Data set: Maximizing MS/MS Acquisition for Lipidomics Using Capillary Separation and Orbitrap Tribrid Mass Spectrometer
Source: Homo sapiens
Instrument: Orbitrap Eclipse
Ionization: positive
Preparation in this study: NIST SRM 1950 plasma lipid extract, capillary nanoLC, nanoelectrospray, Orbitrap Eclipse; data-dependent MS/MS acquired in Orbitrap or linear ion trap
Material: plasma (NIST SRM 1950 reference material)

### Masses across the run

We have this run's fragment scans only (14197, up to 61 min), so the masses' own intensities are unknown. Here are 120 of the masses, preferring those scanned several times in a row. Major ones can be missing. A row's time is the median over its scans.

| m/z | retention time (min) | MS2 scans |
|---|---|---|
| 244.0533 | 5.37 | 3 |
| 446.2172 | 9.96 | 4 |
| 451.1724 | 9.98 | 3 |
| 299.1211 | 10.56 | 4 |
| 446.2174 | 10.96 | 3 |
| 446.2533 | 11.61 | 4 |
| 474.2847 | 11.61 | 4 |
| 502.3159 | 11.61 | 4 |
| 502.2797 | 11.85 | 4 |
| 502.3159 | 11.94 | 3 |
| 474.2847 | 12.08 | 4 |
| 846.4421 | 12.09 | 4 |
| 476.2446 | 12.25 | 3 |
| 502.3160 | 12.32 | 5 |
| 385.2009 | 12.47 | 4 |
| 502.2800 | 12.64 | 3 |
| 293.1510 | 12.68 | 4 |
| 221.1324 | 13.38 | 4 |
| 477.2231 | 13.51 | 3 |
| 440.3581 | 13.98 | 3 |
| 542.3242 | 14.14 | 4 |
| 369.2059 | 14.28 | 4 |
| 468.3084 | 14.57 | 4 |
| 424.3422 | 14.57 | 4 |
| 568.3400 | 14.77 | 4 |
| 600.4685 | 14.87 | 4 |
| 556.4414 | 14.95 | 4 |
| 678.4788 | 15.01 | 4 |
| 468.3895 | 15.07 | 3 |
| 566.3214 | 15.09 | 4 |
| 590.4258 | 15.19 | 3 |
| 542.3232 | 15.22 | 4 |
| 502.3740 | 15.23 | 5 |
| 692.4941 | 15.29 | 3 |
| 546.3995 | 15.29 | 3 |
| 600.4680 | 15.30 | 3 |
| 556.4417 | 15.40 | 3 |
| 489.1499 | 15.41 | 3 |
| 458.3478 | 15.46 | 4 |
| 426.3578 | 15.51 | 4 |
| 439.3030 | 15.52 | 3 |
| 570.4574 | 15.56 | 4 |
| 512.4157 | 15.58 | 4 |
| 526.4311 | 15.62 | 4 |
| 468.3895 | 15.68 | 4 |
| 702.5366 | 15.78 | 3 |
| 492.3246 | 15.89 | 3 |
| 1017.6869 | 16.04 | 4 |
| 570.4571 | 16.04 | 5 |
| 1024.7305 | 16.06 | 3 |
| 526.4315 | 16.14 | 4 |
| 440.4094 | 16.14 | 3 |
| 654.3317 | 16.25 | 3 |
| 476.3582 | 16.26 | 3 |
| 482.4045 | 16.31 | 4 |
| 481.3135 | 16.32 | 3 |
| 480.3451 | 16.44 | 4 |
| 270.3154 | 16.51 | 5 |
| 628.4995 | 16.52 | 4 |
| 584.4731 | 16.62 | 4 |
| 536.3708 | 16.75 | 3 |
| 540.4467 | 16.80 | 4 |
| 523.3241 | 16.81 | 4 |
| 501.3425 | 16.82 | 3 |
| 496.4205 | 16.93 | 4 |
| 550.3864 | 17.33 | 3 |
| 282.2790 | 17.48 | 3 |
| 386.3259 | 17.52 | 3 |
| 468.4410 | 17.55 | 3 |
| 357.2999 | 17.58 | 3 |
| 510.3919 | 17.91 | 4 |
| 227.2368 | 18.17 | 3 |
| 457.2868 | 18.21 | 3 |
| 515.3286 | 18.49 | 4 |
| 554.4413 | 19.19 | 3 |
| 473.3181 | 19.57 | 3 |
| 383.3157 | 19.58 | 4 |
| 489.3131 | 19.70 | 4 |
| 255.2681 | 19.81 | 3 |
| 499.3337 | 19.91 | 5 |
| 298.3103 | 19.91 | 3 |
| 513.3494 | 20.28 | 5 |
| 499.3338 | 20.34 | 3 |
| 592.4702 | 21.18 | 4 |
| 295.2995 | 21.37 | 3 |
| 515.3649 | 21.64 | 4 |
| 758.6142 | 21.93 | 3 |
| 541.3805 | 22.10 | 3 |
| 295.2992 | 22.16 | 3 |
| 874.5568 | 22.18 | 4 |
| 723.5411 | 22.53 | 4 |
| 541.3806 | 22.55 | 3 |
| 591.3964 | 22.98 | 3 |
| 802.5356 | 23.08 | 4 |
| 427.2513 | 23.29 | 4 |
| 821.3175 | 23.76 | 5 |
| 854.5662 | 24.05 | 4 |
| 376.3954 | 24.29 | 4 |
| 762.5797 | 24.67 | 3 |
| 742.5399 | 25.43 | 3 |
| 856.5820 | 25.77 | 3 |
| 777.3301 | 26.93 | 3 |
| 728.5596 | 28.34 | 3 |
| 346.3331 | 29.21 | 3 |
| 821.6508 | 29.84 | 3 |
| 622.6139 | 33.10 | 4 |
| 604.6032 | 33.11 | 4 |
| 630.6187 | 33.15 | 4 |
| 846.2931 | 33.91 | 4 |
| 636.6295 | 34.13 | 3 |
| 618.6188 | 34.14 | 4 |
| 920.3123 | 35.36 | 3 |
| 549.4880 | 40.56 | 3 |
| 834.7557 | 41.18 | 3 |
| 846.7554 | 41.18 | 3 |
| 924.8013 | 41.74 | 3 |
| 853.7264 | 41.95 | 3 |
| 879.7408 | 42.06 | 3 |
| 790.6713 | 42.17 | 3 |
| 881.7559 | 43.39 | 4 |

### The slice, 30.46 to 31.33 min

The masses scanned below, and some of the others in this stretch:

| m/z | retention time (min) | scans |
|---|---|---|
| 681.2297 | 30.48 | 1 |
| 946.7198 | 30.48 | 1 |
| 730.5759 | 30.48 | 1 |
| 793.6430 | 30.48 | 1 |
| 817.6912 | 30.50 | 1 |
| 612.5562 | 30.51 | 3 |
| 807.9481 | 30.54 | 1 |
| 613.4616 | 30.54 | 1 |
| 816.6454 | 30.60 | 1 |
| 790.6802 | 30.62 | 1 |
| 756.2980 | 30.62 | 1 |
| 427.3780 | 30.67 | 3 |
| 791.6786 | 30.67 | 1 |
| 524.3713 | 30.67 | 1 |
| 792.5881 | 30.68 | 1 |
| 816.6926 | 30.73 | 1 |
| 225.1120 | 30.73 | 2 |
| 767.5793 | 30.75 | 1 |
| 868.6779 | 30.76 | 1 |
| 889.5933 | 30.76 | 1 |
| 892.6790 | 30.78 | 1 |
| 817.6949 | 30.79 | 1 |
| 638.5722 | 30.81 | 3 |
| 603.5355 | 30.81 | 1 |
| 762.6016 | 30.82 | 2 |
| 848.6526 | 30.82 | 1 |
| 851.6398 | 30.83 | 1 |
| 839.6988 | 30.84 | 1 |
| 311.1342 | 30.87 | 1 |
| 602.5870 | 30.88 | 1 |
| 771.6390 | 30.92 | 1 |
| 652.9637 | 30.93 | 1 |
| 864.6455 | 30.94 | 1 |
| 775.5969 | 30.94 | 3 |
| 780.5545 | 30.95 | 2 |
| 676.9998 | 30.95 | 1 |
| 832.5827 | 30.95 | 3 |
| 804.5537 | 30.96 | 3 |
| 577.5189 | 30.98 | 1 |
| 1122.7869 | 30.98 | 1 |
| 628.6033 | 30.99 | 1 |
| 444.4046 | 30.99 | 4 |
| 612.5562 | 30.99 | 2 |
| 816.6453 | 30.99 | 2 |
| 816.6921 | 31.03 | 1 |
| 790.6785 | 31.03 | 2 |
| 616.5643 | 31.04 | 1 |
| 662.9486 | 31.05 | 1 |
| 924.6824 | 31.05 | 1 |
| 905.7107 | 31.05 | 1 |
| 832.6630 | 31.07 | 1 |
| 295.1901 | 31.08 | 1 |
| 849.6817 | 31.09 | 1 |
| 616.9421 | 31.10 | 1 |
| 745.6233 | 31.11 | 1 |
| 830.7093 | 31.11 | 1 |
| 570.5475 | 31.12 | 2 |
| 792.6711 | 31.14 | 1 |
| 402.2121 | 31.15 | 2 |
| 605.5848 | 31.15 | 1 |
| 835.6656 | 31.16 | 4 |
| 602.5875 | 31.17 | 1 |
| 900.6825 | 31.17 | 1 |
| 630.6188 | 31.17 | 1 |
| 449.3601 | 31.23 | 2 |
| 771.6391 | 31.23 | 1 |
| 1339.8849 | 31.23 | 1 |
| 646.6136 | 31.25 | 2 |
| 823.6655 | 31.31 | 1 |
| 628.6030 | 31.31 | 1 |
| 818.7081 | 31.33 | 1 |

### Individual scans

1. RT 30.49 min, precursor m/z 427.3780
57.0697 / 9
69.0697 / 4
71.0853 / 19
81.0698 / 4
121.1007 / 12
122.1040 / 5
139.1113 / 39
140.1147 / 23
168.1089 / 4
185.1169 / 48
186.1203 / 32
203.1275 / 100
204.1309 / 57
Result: C26H51O4+; most likely C26H50O4 as [M+H]+. No structure assigned. Class: Fatty Acyls.
Peak assignments:
57.0697 C4H9+
69.0697 C5H9+
71.0853 C5H11+
81.0698 C6H9+
121.1007 C9H13+
139.1113 C9H15O+
185.1169 C10H17O3+
203.1275 C10H19O4+
Chance of each structure for C26H50O4 [M+H]+:
bis (2ethylhexyl) sebacate, CCCCC(CC)COC(=O)CCCCCCCCC(=O)OCC(CC)CCCC: 0.10
Dioctyl sebacate, CCCCCCCCOC(=O)CCCCCCCCC(=O)OCCCCCCCC: 0.10
bis(6-methylheptyl) decanedioate, CC(C)CCCCCOC(=O)CCCCCCCCC(=O)OCCCCCC(C)C: 0.03
other: 0.77

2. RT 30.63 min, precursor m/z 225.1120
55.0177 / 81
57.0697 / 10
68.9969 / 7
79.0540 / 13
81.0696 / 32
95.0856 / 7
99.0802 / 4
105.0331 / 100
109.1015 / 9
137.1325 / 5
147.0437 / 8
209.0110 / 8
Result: C12H17O4+; most likely C12H16O4 as [M+H]+. No structure assigned.
Peak assignments:
55.0177 C3H3O+
57.0697 C4H9+
68.9969 C3HO2+
79.0540 C6H7+
81.0696 C6H9+
95.0856 C7H11+
99.0802 C6H11O+
105.0331 C7H5O+
109.1015 C8H13+
137.1325 C10H17+ (loss of C2O4)
147.0437 C9H7O2+
Chance of each structure for C12H16O4 [M+H]+:
(2-prop-2-enoyloxycyclohexyl) prop-2-enoate, C=CC(=O)OC1CCCCC1OC(=O)C=C: 0.10
(4-prop-2-enoyloxycyclohexyl) prop-2-enoate, C=CC(=O)OC1CCC(OC(=O)C=C)CC1: 0.08
(3-prop-2-enoyloxycyclohexyl) prop-2-enoate, C=CC(=O)OC1CCCC(OC(=O)C=C)C1: 0.03
other: 0.79

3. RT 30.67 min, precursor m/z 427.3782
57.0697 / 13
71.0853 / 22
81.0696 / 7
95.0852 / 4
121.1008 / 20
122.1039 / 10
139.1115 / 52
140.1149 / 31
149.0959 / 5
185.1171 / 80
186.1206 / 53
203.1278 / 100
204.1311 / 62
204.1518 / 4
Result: C26H51O4+; most likely C26H50O4 as [M+H]+. No structure assigned. Class: Fatty Acyls.
Peak assignments:
57.0697 C4H9+
71.0853 C5H11+
81.0696 C6H9+
95.0852 C7H11+
121.1008 C9H13+
139.1115 C9H15O+
149.0959 C10H13O+
185.1171 C10H17O3+
203.1278 C10H19O4+
Chance of each structure for C26H50O4 [M+H]+:
bis (2ethylhexyl) sebacate, CCCCC(CC)COC(=O)CCCCCCCCC(=O)OCC(CC)CCCC: 0.10
Dioctyl sebacate, CCCCCCCCOC(=O)CCCCCCCCC(=O)OCCCCCCCC: 0.10
bis(6-methylheptyl) decanedioate, CC(C)CCCCCOC(=O)CCCCCCCCC(=O)OCCCCCC(C)C: 0.03
other: 0.77

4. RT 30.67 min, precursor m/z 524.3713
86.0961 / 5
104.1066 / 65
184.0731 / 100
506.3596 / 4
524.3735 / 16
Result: LPC 18:0, C26H54NO7P, [M+H]+; lysophosphatidylcholine by its class-specific fragments. Branching and the place of the chain on the backbone are not determined.
Peak assignments:
86.0961 C5H12N+
104.1066 C5H14NO+
184.0731 C5H15NO4P+
506.3596 C26H53NO6P+ (loss of H2O)
524.3735 C26H55NO7P+ (precursor)

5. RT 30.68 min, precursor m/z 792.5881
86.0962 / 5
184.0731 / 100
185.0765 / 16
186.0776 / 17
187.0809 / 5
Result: [M+H]+ of PC O-38:6, C46H82NO7P (rule-based lipid annotation). Only the total of carbons and double bonds is known.
Peak assignments:
86.0962 C5H12N+
184.0731 C5H15NO4P+

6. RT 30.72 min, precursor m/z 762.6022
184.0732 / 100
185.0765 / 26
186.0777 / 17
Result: phosphatidylcholine; PC 34:0; C42H84NO8P; [M+H]+.
Peak assignments:
184.0732 C5H15NO4P+

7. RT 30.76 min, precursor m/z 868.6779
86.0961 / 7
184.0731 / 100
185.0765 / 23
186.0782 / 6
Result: [M+H]+ of PC 42:3, C50H94NO8P (rule-based lipid annotation). Sum composition; the individual chains are not resolved.
Peak assignments:
86.0961 C5H12N+
184.0731 C5H15NO4P+

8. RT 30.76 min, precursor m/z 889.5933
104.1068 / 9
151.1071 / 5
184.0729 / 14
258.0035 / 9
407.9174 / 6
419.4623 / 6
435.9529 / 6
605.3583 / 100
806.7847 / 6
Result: By mass alone: 151.1071 C5H15N2O3+, 104.1068 C5H14NO+.

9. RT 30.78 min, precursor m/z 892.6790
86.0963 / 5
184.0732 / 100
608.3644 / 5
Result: Fragments are those of a phosphatidylcholine. Mass fits PC 44:5, C52H94NO8P, as [M+H]+. Only the total of carbons and double bonds is known.
Peak assignments:
86.0963 C5H12N+
184.0732 C5H15NO4P+

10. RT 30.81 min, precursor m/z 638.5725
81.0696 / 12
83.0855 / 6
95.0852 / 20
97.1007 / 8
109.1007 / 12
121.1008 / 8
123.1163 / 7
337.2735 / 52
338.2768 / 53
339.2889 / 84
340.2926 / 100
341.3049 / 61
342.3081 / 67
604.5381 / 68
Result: The ion is C39H76NO5+.

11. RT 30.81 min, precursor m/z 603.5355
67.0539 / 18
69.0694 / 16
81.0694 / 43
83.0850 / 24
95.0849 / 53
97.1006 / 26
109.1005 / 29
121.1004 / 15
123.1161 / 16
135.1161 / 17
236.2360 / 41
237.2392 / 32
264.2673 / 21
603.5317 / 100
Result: The ion is C39H71O4+.
Peak assignments:
67.0539 C5H7+
69.0694 C5H9+
81.0694 C6H9+
83.0850 C6H11+
95.0849 C7H11+
97.1006 C7H13+
109.1005 C8H13+
121.1004 C9H13+
123.1161 C9H15+
135.1161 C10H15+
603.5317 C39H71O4+ (precursor)

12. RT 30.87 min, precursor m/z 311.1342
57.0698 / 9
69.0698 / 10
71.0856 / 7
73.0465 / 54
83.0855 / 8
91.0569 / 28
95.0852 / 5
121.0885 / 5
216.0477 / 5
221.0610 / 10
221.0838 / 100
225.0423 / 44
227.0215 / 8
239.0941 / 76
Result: Reads as siloxane background ion.

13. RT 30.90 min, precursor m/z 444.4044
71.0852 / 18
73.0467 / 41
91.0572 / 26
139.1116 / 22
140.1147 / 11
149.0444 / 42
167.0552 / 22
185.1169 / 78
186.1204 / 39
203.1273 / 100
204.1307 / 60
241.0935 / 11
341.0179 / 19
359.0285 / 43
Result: C26H54NO4+; most likely C26H50O4 as [M+NH4]+. No structure assigned. Much of the strong signal is not assigned to this ion.

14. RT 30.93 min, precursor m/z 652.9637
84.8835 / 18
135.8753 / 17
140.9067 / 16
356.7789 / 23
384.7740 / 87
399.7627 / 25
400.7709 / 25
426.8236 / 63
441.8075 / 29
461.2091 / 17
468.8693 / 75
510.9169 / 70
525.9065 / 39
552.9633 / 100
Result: Reads as inorganic or metal-containing ion.

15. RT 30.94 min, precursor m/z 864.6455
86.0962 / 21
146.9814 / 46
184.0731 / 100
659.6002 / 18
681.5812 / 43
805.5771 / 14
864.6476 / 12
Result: Best ion formula, uncertain: C48H92NNaO8P+.
Peak assignments:
86.0962 C5H12N+
146.9814 C2H5NaO4P+
659.6002 C46H77NO+•
681.5812 C45H77O4+
864.6476 C48H92NNaO8P+ (precursor)

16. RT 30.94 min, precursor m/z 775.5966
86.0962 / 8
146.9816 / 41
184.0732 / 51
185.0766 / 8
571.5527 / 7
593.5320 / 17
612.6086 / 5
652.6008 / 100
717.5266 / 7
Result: C42H84N2O8P+; most likely C42H80NO8P as [M+NH4]+. No structure assigned.
Peak assignments:
86.0962 C5H12N+
184.0732 C5H15NO4P+
571.5527 C38H71N2O+

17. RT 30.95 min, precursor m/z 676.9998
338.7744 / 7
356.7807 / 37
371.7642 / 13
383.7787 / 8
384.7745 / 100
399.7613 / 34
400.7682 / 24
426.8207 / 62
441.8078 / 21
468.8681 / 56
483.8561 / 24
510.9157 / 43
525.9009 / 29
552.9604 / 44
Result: Reads as inorganic or metal-containing ion.

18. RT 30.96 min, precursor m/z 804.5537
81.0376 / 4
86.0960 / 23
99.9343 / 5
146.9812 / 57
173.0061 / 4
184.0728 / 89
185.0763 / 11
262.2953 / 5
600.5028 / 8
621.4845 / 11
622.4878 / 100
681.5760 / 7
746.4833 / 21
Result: Likely the lipid PC 38:7 (C46H78NO8P, [M+H]+).
Peak assignments:
86.0960 C5H12N+
184.0728 C5H15NO4P+
746.4833 C43H71O8P+•

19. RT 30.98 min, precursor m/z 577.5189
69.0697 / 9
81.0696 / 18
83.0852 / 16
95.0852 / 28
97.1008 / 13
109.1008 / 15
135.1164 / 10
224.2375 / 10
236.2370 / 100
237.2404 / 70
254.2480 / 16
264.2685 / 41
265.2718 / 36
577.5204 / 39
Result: Best ion formula, uncertain: C37H69O4+. This scan alone may not settle the call. Much of the strong signal is not assigned to this ion.

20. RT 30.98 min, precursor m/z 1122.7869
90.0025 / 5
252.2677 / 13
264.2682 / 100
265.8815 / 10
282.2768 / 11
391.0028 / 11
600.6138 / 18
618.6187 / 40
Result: C59H112NO18+; most likely C59H111NO18 as [M+H]+. No structure assigned.
Peak assignments:
252.2677 C17H34N+
264.2682 C18H34N+
618.6187 C41H80NO2+
Chance of each structure for C59H111NO18 [M+H]+:
CCCCCCCCCCCCCC=CC(O)C(COC1OC(CO)C(OC2OC(CO)C(OC3OC(CO)C(O)C(O)C3O)C(O)C2O)C(O)C1O)NC(=O)CCCCCCCCCCCCCCCCCCCCCC: 0.12
iGb3Cer d18:1/23:0, CCCCCCCCCCCCCC=CC(O)C(COC1OC(CO)C(OC2OC(CO)C(O)C(OC3OC(CO)C(O)C(O)C3O)C2O)C(O)C1O)NC(=O)CCCCCCCCCCCCCCCCCCCCCC: 0.10
CCCCCCCCCCCCCC=CC(O)C(COC1OC(COC2OC(CO)C(OC3OC(CO)C(O)C(O)C3O)C(O)C2O)C(O)C(O)C1O)NC(=O)CCCCCCCCCCCCCCCCCCCCCC (in silico): 0.09
CCCCCCCCCCCCCCC=CC(O)C(COC1OC(COC2OC(CO)C(OC3OC(CO)C(O)C(O)C3O)C(O)C2O)C(O)C(O)C1O)NC(=O)CCCCCCCCCCCCCCCCCCCCC: 0.03
other: 0.66

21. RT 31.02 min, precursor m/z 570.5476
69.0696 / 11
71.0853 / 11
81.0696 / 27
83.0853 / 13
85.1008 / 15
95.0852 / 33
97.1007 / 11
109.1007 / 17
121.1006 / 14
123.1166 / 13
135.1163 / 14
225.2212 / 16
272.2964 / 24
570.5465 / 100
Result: By mass alone: 135.1163 C10H15+, 123.1166 C9H15+, 121.1006 C9H13+, 109.1007 C8H13+, 97.1007 C7H13+, 95.0852 C7H11+, 85.1008 C6H13+, 83.0853 C6H11+, 81.0696 C6H9+, 71.0853 C5H11+, 69.0696 C5H9+.

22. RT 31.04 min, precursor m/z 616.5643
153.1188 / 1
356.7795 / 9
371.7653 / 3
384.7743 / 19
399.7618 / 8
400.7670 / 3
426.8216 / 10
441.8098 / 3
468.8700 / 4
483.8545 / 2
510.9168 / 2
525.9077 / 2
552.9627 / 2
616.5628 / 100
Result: Reads as inorganic or metal-containing ion.

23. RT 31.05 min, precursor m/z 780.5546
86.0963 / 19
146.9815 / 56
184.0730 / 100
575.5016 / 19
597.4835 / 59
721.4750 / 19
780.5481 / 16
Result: Likely the lipid PC 36:5 (C44H78NO8P, [M+H]+).
Peak assignments:
86.0963 C5H12N+
184.0730 C5H15NO4P+
575.5016 C37H67O4+
597.4835 C32H70O7P+
780.5481 C44H79NO8P+ (precursor)

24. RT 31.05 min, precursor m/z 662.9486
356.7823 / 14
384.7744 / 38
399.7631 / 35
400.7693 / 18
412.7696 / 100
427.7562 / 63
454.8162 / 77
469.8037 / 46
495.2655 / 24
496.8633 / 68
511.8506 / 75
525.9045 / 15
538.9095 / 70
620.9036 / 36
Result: Reads as inorganic or metal-containing ion.

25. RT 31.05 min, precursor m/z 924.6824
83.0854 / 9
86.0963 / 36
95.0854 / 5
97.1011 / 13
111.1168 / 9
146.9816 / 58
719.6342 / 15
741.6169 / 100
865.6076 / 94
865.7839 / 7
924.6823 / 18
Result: Precursor loses C3H9N to 865.6076. By mass alone: 111.1168 C8H15+, 97.1011 C7H13+, 86.0963 C5H12N+, 83.0854 C6H11+. Possible markers: 86.0963 (leucine or isoleucine immonium).

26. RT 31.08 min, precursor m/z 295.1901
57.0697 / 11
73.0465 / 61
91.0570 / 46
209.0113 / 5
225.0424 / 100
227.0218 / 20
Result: Reads as siloxane background ion.

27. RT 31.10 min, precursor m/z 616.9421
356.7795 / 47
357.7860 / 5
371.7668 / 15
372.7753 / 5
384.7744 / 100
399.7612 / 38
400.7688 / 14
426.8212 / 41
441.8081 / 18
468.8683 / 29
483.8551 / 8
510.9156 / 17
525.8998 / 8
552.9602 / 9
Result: Reads as inorganic or metal-containing ion.

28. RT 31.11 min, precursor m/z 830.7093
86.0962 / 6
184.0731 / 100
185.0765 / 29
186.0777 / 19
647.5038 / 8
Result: Likely the lipid SM 42:2;O2 (C47H93N2O6P, [M+NH4]+). This ion alone may not settle the call.
Peak assignments:
86.0962 C5H12N+
184.0731 C5H15NO4P+

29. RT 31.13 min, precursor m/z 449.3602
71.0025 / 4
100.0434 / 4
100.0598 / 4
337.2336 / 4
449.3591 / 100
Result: Best ion formula, uncertain: C26H50NaO4+.

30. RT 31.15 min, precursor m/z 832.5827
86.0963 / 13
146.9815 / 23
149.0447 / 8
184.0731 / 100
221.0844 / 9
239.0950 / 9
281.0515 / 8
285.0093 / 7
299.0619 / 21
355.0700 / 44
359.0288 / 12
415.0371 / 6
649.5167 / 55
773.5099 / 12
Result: Likely the lipid PC 40:7 (C48H82NO8P, [M+H]+). This scan alone may not settle the call.
Peak assignments:
86.0963 C5H12N+
149.0447 C5H9O5+
184.0731 C5H15NO4P+
773.5099 C45H74O8P+ (loss of C3H9N)

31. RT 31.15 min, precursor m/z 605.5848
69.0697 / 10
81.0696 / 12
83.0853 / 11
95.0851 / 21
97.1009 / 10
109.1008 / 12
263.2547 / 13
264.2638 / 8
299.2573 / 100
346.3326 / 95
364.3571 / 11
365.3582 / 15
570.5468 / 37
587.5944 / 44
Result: Precursor loses H2O + NH3 to 570.5468. By mass alone: 109.1008 C8H13+, 97.1009 C7H13+, 95.0851 C7H11+, 83.0853 C6H11+, 81.0696 C6H9+, 69.0697 C5H9+.

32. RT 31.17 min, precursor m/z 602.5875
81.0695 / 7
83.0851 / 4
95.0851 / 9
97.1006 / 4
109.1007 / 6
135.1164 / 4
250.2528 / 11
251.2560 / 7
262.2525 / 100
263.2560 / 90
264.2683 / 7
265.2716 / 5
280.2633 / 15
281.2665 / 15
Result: A weak lead: Cer 40:2;O2, C40H77NO3, [M+H-H2O]+.
Peak assignments:
81.0695 C6H9+
83.0851 C6H11+
95.0851 C7H11+
97.1006 C7H13+
109.1007 C8H13+
135.1164 C10H15+
250.2528 C17H32N+
262.2525 C18H32N+
264.2683 C18H34N+
280.2633 C18H34NO+

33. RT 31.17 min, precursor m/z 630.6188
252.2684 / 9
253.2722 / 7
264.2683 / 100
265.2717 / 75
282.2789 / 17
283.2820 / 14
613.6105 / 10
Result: Best ion formula, uncertain: C42H80NO2+. This scan alone may not settle the call.
Peak assignments:
252.2684 C17H34N+
264.2683 C18H34N+
282.2789 C18H36NO+

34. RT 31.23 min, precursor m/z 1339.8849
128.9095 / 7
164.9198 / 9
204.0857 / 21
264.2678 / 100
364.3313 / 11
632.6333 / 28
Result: C68H127N2O23+; most likely C68H126N2O23 as [M+H]+. No structure assigned.
Peak assignments:
204.0857 C8H14NO5+
264.2678 C18H34N+
Chance of each structure for C68H126N2O23 [M+H]+:
Gb4Cer d18:1/24:0, CCCCCCCCCCCCCC=CC(O)C(COC1OC(CO)C(OC2OC(CO)C(OC3OC(CO)C(O)C(OC4OC(CO)C(O)C(O)C4NC(C)=O)C3O)C(O)C2O)C(O)C1O)NC(=O)CCCCCCCCCCCCCCCCCCCCCCC: 0.09
GA1 d18:1/24:0, CCCCCCCCCCCCCC=CC(O)C(COC1OC(CO)C(OC2OC(CO)C(OC3OC(CO)C(O)C(OC4OC(CO)C(O)C(O)C4O)C3NC(C)=O)C(O)C2O)C(O)C1O)NC(=O)CCCCCCCCCCCCCCCCCCCCCCC: 0.03
other: 0.88

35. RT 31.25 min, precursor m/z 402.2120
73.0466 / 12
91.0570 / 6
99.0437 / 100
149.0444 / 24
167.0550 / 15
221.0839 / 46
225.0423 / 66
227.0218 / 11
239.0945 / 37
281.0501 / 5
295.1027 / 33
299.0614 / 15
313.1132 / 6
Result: Reads as siloxane background ion.

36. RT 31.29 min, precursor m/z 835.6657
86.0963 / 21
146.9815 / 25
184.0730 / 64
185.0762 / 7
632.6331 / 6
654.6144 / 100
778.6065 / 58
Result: C47H93N2NaO6P+; most likely C47H93N2O6P as [M+Na]+. No structure assigned. Class: Sphingolipids. This scan alone may not settle the call.
Peak assignments:
86.0963 C5H12N+
146.9815 C2H5NaO4P+
632.6331 C42H82NO2+
778.6065 C44H86NNaO6P+ (loss of C3H7N)

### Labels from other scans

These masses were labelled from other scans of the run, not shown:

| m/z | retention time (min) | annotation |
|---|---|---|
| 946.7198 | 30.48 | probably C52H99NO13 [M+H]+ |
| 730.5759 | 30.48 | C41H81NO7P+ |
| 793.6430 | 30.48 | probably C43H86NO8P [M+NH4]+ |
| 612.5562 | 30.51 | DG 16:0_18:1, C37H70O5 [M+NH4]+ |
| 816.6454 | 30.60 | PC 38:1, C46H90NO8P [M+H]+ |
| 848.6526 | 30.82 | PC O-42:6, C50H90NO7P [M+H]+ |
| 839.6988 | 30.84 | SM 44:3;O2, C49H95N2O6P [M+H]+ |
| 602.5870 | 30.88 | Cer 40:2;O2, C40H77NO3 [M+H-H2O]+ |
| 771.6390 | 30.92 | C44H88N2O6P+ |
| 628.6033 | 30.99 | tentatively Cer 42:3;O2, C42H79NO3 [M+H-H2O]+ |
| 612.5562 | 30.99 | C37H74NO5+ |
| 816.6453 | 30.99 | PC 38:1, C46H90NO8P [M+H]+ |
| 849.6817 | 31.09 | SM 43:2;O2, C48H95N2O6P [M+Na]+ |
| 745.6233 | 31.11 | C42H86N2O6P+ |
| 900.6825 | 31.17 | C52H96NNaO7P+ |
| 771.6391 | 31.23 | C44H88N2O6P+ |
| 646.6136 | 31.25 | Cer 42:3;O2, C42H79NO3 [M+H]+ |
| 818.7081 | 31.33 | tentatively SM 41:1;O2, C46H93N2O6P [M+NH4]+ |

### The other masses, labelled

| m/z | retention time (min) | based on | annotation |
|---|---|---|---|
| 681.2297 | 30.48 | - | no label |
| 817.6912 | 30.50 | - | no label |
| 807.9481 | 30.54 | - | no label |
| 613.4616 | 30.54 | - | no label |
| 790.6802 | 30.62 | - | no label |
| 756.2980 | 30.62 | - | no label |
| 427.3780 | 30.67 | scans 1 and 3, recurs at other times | probably C26H50O4 [M+H]+ (perhaps background, or a peak's tail) |
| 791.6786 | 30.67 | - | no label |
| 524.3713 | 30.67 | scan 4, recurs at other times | LPC 18:0, C26H54NO7P [M+H]+ (perhaps background, or a peak's tail) |
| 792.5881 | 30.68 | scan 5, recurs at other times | PC O-38:6, C46H82NO7P [M+H]+ (perhaps background, or a peak's tail) |
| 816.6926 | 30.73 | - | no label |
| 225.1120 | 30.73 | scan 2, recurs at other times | probably C12H16O4 [M+H]+ (perhaps background, or a peak's tail) |
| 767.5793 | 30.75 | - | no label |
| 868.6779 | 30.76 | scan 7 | PC 42:3, C50H94NO8P [M+H]+ |
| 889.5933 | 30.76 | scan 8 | no label |
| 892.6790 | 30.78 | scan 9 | PC 44:5, C52H94NO8P [M+H]+ |
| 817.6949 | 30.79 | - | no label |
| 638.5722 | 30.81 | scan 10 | probably C39H76NO5+ |
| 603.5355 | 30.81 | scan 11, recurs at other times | C39H71O4+ (perhaps background, or a peak's tail) |
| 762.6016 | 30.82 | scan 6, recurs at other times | PC 34:0, C42H84NO8P [M+H]+ (perhaps background, or a peak's tail) |
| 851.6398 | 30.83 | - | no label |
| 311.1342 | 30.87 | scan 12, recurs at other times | probably a siloxane background ion (perhaps background, or a peak's tail) |
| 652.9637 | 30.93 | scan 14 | probably an inorganic or metal-containing ion |
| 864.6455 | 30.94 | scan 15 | tentatively C48H92NNaO8P+ |
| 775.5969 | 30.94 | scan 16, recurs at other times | probably C42H80NO8P [M+NH4]+ (perhaps background, or a peak's tail) |
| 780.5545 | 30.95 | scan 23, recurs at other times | likely PC 36:5, C44H78NO8P [M+H]+ (perhaps background, or a peak's tail) |
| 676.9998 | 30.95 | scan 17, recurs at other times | probably an inorganic or metal-containing ion (perhaps background, or a peak's tail) |
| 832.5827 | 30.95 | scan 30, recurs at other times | likely PC 40:7, C48H82NO8P [M+H]+ (perhaps background, or a peak's tail) |
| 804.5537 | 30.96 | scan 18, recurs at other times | likely PC 38:7, C46H78NO8P [M+H]+ (perhaps background, or a peak's tail) |
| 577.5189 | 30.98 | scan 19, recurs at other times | tentatively C37H69O4+ (the spectrum may be mixed) (perhaps background, or a peak's tail) |
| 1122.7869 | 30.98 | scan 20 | probably C59H111NO18 [M+H]+ |
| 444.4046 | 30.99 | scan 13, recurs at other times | probably C26H50O4 [M+NH4]+ (the spectrum may be mixed) (perhaps background, or a peak's tail) |
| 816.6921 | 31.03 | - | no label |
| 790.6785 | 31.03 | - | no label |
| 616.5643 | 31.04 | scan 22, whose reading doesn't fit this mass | no label |
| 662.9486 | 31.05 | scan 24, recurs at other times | probably an inorganic or metal-containing ion (perhaps background, or a peak's tail) |
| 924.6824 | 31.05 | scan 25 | no label |
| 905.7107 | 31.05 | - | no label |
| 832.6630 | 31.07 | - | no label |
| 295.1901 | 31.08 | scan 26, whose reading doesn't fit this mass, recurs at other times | no label (perhaps background, or a peak's tail) |
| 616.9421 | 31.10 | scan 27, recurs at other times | probably an inorganic or metal-containing ion (perhaps background, or a peak's tail) |
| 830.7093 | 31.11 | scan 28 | likely SM 42:2;O2, C47H93N2O6P [M+NH4]+ |
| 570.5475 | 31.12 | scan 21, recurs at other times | no label (perhaps background, or a peak's tail) |
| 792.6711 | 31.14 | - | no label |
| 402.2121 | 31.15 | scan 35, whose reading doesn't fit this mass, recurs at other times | no label (perhaps background, or a peak's tail) |
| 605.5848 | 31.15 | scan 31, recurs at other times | no label (perhaps background, or a peak's tail) |
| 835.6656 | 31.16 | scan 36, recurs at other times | probably C47H93N2O6P [M+Na]+ (perhaps background, or a peak's tail) |
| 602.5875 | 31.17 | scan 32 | tentatively Cer 40:2;O2, C40H77NO3 [M+H-H2O]+ |
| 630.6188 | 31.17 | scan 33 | tentatively C42H80NO2+ |
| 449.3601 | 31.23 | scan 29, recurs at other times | tentatively C26H50NaO4+ (perhaps background, or a peak's tail) |
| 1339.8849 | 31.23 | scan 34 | probably C68H126N2O23 [M+H]+ |
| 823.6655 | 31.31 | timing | probably [M+Na]+ of the molecule that gives 818.7081 (tentatively SM 41:1;O2) |
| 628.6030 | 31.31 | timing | probably [M+H-H2O]+ of the molecule that gives 646.6136 (Cer 42:3;O2) |

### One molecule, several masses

- At 31.25 min, 2 masses probably come from one molecule, Cer 42:3;O2 (C42H79NO3): 646.6136 [M+H]+ and 628.6030 [M+H-H2O]+.
- At 31.33 min, 2 masses probably come from one molecule, tentatively SM 41:1;O2 (C46H93N2O6P): 818.7081 [M+NH4]+ and 823.6655 [M+Na]+.